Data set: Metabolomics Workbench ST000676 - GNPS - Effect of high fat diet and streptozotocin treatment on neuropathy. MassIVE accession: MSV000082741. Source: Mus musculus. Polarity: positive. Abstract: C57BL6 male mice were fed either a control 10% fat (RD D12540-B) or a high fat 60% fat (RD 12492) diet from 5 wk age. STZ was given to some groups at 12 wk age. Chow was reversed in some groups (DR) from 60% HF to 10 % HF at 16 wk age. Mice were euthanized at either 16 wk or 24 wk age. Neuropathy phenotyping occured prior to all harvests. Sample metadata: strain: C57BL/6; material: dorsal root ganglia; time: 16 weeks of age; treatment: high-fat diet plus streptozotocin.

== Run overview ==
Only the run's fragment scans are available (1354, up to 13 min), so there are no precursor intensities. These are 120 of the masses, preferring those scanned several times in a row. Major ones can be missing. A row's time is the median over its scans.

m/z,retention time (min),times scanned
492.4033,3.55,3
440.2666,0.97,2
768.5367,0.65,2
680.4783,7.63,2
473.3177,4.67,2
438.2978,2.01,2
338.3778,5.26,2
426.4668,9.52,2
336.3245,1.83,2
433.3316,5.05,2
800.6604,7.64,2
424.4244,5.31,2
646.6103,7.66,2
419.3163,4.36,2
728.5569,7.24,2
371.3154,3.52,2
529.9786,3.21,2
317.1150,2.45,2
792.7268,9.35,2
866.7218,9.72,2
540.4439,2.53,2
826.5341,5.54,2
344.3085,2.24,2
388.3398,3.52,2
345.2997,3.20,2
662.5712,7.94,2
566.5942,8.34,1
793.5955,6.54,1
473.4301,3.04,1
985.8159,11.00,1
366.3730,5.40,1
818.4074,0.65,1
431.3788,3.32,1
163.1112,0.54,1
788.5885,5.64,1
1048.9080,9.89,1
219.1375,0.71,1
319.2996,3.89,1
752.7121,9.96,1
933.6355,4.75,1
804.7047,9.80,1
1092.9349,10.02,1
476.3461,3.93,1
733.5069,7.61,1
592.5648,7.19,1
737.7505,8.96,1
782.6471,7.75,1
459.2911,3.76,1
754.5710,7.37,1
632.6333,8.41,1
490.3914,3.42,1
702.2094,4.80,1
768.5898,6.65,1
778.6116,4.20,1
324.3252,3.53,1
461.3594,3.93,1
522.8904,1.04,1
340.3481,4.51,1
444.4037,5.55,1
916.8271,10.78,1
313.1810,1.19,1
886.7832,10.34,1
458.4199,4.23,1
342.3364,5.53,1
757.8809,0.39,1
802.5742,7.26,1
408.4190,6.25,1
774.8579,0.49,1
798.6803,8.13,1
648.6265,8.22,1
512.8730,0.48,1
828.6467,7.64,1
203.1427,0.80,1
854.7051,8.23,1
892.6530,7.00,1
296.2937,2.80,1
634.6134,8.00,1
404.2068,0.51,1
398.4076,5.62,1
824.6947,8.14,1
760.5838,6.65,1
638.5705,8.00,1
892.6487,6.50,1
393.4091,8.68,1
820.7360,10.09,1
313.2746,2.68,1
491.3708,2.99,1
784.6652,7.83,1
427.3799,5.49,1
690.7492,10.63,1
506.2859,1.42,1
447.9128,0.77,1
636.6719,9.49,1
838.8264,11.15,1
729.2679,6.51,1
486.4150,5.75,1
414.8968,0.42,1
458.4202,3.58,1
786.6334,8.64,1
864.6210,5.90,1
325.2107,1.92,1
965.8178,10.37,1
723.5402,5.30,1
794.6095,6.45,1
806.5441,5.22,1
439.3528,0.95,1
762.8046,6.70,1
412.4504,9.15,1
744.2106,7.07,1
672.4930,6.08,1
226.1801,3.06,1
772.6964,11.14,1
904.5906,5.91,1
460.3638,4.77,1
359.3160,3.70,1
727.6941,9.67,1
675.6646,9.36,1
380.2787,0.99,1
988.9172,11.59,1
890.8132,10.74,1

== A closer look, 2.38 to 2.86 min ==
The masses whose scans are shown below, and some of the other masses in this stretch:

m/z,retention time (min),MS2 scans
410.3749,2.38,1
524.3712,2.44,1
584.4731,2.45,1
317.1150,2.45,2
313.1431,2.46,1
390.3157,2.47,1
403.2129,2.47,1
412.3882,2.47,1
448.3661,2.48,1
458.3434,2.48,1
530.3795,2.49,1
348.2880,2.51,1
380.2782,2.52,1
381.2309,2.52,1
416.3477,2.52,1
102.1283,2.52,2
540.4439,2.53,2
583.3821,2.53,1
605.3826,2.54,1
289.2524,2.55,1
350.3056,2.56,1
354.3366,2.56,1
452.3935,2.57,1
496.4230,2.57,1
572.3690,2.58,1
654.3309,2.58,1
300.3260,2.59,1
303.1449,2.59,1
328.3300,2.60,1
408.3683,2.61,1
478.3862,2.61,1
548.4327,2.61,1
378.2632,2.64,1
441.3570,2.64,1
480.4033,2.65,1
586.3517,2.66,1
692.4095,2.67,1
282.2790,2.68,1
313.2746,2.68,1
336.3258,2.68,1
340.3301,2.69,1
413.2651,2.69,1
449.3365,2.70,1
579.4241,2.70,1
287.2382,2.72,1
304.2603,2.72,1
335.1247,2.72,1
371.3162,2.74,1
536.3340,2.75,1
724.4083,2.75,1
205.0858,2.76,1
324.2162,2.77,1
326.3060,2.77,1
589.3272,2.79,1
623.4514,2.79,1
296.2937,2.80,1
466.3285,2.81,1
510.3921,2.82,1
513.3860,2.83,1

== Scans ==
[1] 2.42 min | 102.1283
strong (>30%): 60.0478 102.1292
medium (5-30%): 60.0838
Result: Tentative composition C6H16N+.

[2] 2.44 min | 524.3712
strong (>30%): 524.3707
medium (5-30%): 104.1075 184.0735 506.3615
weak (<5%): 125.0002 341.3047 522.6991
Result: Level 3: LPC 18:0 | C26H54NO7P | [M+H]+.
Peak assignments:
  104.1075 = C5H14NO+
  125.0002 = C2H6O4P+
  184.0735 = C5H15NO4P+
  341.3047 = C21H41O3+
  506.3615 = C26H53NO6P+ (H2O lost)
  524.3707 = precursor

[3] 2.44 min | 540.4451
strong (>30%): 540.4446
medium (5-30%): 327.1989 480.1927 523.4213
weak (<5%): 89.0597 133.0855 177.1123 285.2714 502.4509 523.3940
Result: Tentatively CCCCCCCCCCCCCCOCCOCCOCCOCCOCCOCCOCCO or a related isomer (C28H58O8, [M+NH4]+). Estimated probability 0.56. Class: Organooxygen compounds. A better scan would help confirm this.
Peak assignments:
  523.4213 = C28H59O8+ (NH3 lost)
  540.4446 = precursor

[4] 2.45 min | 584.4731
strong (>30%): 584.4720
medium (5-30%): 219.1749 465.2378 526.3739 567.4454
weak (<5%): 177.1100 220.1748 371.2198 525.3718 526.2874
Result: Tentative composition C30H66NO9+. A better scan would help confirm this.

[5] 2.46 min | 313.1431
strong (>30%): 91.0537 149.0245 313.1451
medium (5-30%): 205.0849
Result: [M+H]+ of C19H20O4; probably Benzyl butyl phthalate, CCCCOC(=O)c1ccccc1C(=O)OCc1ccccc1 or a near isomer. Estimated probability 0.72. Class: Benzene and substituted derivatives.
Peak assignments:
  91.0537 = C7H7+
  149.0245 = C8H5O3+
  205.0849 = C12H13O3+
  313.1451 = precursor

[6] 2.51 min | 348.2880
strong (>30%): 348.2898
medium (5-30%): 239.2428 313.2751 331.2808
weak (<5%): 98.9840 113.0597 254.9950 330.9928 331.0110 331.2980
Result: Tentative composition C20H39NNaO2+. Another ion of the same compound would help confirm this.

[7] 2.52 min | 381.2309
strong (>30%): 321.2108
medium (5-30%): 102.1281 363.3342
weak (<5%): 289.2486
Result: Losses from the precursor: C2H4O2 to 321.2108. By mass alone: 102.1281 C6H16N+.

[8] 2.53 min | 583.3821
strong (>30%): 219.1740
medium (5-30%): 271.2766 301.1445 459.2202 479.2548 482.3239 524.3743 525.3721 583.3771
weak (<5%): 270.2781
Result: Tentative composition C33H51N4O5+. Estimated probability 0.57.
Peak assignments:
  219.1740 = C15H23O+
  271.2766 = C16H35N2O+
  482.3239 = C30H44NO4+
  525.3721 = C32H49N2O4+ (CH2N2O lost)
Ranked candidates for C33H47N3O5 [M+NH4]+:
  46% CC(C)(C)c1cc(Cn2c(=O)[nH]c(=O)n(Cc3cc(C(C)(C)C)c(O)c(C(C)(C)C)c3)c2=O)cc(C(C)(C)C)c1O
  54% none of these

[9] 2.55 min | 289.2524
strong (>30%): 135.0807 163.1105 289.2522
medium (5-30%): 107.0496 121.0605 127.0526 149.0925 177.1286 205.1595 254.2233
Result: Tentative composition C20H33O+. Another ion of the same compound would help confirm this. Estimated probability 0.56.
Peak assignments:
  107.0496 = C7H7O+
  135.0807 = C9H11O+
  177.1286 = C12H17O+
  205.1595 = C14H21O+ (C6H12 lost)
  289.2522 = precursor

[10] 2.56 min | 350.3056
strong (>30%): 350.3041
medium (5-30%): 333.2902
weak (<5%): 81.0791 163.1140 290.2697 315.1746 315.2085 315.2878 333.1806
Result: Tentative composition C22H40NO2+.

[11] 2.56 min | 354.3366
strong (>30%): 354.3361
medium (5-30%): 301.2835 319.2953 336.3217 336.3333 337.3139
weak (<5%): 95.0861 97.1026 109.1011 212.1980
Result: The ion is C22H44NO2+. A better scan would help confirm this.

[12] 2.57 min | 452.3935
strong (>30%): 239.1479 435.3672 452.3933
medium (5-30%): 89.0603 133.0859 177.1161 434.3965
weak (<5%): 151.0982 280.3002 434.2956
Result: Tentatively CCCCCCCCCCCCCCOCCOCCOCCOCCOCCO or a related isomer (C24H50O6, [M+NH4]+). Estimated probability 0.51. Class: Organooxygen compounds.
Peak assignments:
  239.1479 = C10H23O6+
  435.3672 = C24H51O6+ (NH3 lost)
  452.3933 = precursor
Ranked candidates for C24H50O6 [M+NH4]+:
  43% CCCCCCCCCCCCCCOCCOCCOCCOCCOCCO
  5% CCCCCCCCCCCCC(C)OCCOCCOCCOCCOCCO (in silico)
  52% none of these

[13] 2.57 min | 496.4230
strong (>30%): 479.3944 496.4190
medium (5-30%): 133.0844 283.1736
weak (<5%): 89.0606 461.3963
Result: Tentative composition C26H58NO7+. A better scan would help confirm this. Estimated probability 0.75.
Peak assignments:
  283.1736 = C12H27O7+
  479.3944 = C26H55O7+ (NH3 lost)
  496.4190 = precursor
Ranked candidates for C26H54O7 [M+NH4]+:
  39% 3,6,9,12,15,18-Hexaoxadotriacontan-1-ol, CCCCCCCCCCCCCCOCCOCCOCCOCCOCCOCCO
  61% none of these

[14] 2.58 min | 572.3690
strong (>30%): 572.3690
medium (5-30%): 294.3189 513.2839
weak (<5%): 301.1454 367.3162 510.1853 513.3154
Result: Tentative composition C30H55NO7P+.

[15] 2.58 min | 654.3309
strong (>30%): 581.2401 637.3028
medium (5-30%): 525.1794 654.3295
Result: Tentatively CC(C)(C)c1ccc(OP2(=O)OCC3(CO2)COP(=O)(Oc2ccc(C(C)(C)C)cc2C(C)(C)C)OC3)c(C(C)(C)C)c1 (C33H50O8P2, [M+NH4]+). Estimated probability 0.63.
Peak assignments:
  525.1794 = C25H35O8P2+
  581.2401 = C29H43O8P2+ (C4H11N lost)
  637.3028 = C33H51O8P2+ (NH3 lost)
  654.3295 = precursor
Ranked candidates for C33H50O8P2 [M+NH4]+:
  63% CC(C)(C)c1ccc(OP2(=O)OCC3(CO2)COP(=O)(Oc2ccc(C(C)(C)C)cc2C(C)(C)C)OC3)c(C(C)(C)C)c1
  37% none of these

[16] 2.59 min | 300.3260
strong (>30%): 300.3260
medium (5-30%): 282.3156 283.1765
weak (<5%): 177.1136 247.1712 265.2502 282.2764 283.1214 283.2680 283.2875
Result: Tentative composition C19H42NO+.

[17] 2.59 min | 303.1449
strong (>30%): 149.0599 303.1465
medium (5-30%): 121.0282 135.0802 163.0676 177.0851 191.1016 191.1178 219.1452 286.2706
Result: Tentative formulas, best first: C15H19N4O3+ 0.10.

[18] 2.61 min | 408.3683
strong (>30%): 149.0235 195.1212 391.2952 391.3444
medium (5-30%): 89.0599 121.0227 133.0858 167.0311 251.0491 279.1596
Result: Losses from the precursor: NH3 to 391.3444. By mass alone: 89.0599 C4H9O2+.

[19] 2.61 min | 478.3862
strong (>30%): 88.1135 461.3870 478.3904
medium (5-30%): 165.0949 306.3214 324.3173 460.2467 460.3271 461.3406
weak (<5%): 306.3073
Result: The ion is C29H52NO4+. A better scan would help confirm this.

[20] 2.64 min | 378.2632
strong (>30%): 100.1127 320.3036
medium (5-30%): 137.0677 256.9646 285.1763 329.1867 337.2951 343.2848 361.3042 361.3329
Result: Tentative composition C22H36NO4+.

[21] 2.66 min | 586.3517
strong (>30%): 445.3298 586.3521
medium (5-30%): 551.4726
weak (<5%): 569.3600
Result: Fragments are those of a phosphatidylethanolamine. Mass fits PE 25:4, C30H52NO8P, as [M+H]+.
Peak assignments:
  445.3298 = C28H45O4+
  586.3521 = precursor

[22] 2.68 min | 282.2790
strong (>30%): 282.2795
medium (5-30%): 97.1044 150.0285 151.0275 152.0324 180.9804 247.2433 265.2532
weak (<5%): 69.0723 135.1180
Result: The ion is C18H36NO+. A better scan would help confirm this.

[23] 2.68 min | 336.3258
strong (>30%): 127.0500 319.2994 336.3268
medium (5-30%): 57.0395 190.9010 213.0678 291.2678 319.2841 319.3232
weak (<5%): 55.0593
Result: The ion is C22H42NO+. A better scan would help confirm this.

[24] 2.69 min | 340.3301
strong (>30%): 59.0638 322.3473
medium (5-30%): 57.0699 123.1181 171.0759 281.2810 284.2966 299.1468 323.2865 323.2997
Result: By mass alone: 123.1181 C9H15+, 57.0699 C4H9+.

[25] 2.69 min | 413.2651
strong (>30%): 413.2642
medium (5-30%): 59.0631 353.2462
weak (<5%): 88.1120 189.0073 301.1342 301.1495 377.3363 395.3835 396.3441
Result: Tentative composition C24H38NaO4+.

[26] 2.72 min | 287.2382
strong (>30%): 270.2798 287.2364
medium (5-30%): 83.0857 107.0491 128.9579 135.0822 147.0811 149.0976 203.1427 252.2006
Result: Likely formula C20H30O ([M+H]+, ion C20H31O+). Much of the strong signal is not assigned to this ion.

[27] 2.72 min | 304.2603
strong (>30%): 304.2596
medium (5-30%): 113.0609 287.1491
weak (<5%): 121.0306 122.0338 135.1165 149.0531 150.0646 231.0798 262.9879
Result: The ion is C18H35NNaO+. Another ion of the same compound would help confirm this.

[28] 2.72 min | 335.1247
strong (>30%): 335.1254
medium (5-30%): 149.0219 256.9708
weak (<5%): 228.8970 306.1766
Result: Tentative composition C19H20NaO4+.

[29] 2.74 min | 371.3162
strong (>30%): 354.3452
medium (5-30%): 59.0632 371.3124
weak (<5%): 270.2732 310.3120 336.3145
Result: Tentative composition C22H43O4+. A better scan would help confirm this. Much of the strong signal is not assigned to this ion.

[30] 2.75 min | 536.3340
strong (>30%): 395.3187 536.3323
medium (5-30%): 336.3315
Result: The ion is C26H51NO8P+. Estimated probability 0.95. Class: Glycerophospholipids.
Peak assignments:
  395.3187 = C24H43O4+
  536.3323 = precursor

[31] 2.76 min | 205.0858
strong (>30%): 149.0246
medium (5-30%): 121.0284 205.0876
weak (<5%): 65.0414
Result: The ion is C12H13O3+. Estimated probability 1.00. Class: Benzene and substituted derivatives.
Peak assignments:
  121.0284 = C7H5O2+ (C5H8O lost)
  149.0246 = C8H5O3+ (C4H8 lost)
  205.0876 = precursor

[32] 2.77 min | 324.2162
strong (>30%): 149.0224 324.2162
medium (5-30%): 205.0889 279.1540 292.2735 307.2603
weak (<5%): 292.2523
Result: Tentative composition C18H30NO4+. A better scan would help confirm this.

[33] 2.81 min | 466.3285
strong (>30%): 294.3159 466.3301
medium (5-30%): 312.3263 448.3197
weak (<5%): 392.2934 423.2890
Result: Likely formula C23H48NO6P ([M+H]+, ion C23H49NO6P+). Estimated probability 0.98. Class: Glycerophospholipids.
Peak assignments:
  294.3159 = C20H40N+
  312.3263 = C20H42NO+
  392.2934 = C20H43NO4P+ (C3H6O2 lost)
  423.2890 = C21H44O6P+ (C2H5N lost)
  448.3197 = C23H47NO5P+ (H2O lost)
  466.3301 = precursor

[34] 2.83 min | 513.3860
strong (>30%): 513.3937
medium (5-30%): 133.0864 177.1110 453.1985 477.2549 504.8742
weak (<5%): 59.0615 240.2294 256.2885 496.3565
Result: By mass alone: 59.0615 C2H7N2+.

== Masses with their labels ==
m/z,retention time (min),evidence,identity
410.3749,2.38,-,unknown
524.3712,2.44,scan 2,"LPC 18:0, C26H54NO7P [M+H]+"
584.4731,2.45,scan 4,tentatively C30H66NO9+
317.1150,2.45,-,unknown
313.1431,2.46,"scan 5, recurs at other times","likely Benzyl butyl phthalate or an isomer, C19H20O4 [M+H]+, usually a lab contaminant (perhaps background, or a peak's tail)"
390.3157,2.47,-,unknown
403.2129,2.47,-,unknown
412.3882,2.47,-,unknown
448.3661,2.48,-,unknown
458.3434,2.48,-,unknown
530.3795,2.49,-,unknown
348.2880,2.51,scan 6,tentatively C20H39NNaO2+
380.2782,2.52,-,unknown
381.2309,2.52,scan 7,unknown
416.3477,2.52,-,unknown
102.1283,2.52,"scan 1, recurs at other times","tentatively C6H16N+ (perhaps background, or a peak's tail)"
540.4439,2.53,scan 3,"tentatively CCCCCCCCCCCCCCOCCOCCOCCOCCOCCOCCOCCO or an isomer, C28H58O8 [M+NH4]+, usually a lab contaminant"
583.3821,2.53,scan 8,tentatively C33H51N4O5+
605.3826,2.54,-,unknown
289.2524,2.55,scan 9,tentatively C20H33O+
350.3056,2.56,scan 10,tentatively C22H40NO2+
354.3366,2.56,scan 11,probably C22H44NO2+
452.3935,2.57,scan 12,"tentatively CCCCCCCCCCCCCCOCCOCCOCCOCCOCCO or an isomer, C24H50O6 [M+NH4]+, usually a lab contaminant"
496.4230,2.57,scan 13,tentatively C26H58NO7+
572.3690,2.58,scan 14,tentatively C30H55NO7P+
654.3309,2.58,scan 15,"tentatively CC(C)(C)c1ccc(OP2(=O)OCC3(CO2)COP(=O)(Oc2ccc(C(C)(C)C)cc2C(C)(C)C)OC3)c(C(C)(C)C)c1, C33H50O8P2 [M+NH4]+, usually a lab contaminant"
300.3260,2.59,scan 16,tentatively C19H42NO+
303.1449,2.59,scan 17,unknown
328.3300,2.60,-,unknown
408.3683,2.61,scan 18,unknown
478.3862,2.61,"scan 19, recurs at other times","probably C29H52NO4+ (perhaps background, or a peak's tail)"
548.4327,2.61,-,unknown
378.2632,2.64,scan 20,tentatively C22H36NO4+
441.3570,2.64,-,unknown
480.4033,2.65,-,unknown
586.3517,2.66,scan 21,"PE 25:4, C30H52NO8P [M+H]+"
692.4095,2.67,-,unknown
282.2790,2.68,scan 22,probably C18H36NO+
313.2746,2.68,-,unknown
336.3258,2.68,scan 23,probably C22H42NO+
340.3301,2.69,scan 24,unknown
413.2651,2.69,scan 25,tentatively C24H38NaO4+
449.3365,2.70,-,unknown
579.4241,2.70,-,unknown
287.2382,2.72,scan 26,probably C20H30O [M+H]+ (the spectrum may be mixed)
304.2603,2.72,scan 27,probably C18H35NNaO+
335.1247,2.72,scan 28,tentatively C19H20NaO4+
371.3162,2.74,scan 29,tentatively C22H43O4+ (the spectrum may be mixed)
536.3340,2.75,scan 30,C26H51NO8P+
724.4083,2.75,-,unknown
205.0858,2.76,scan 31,C12H13O3+
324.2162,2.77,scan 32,tentatively C18H30NO4+
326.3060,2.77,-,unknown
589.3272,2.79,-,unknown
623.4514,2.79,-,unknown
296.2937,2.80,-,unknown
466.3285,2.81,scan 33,probably C23H48NO6P [M+H]+
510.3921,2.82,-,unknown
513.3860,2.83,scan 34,unknown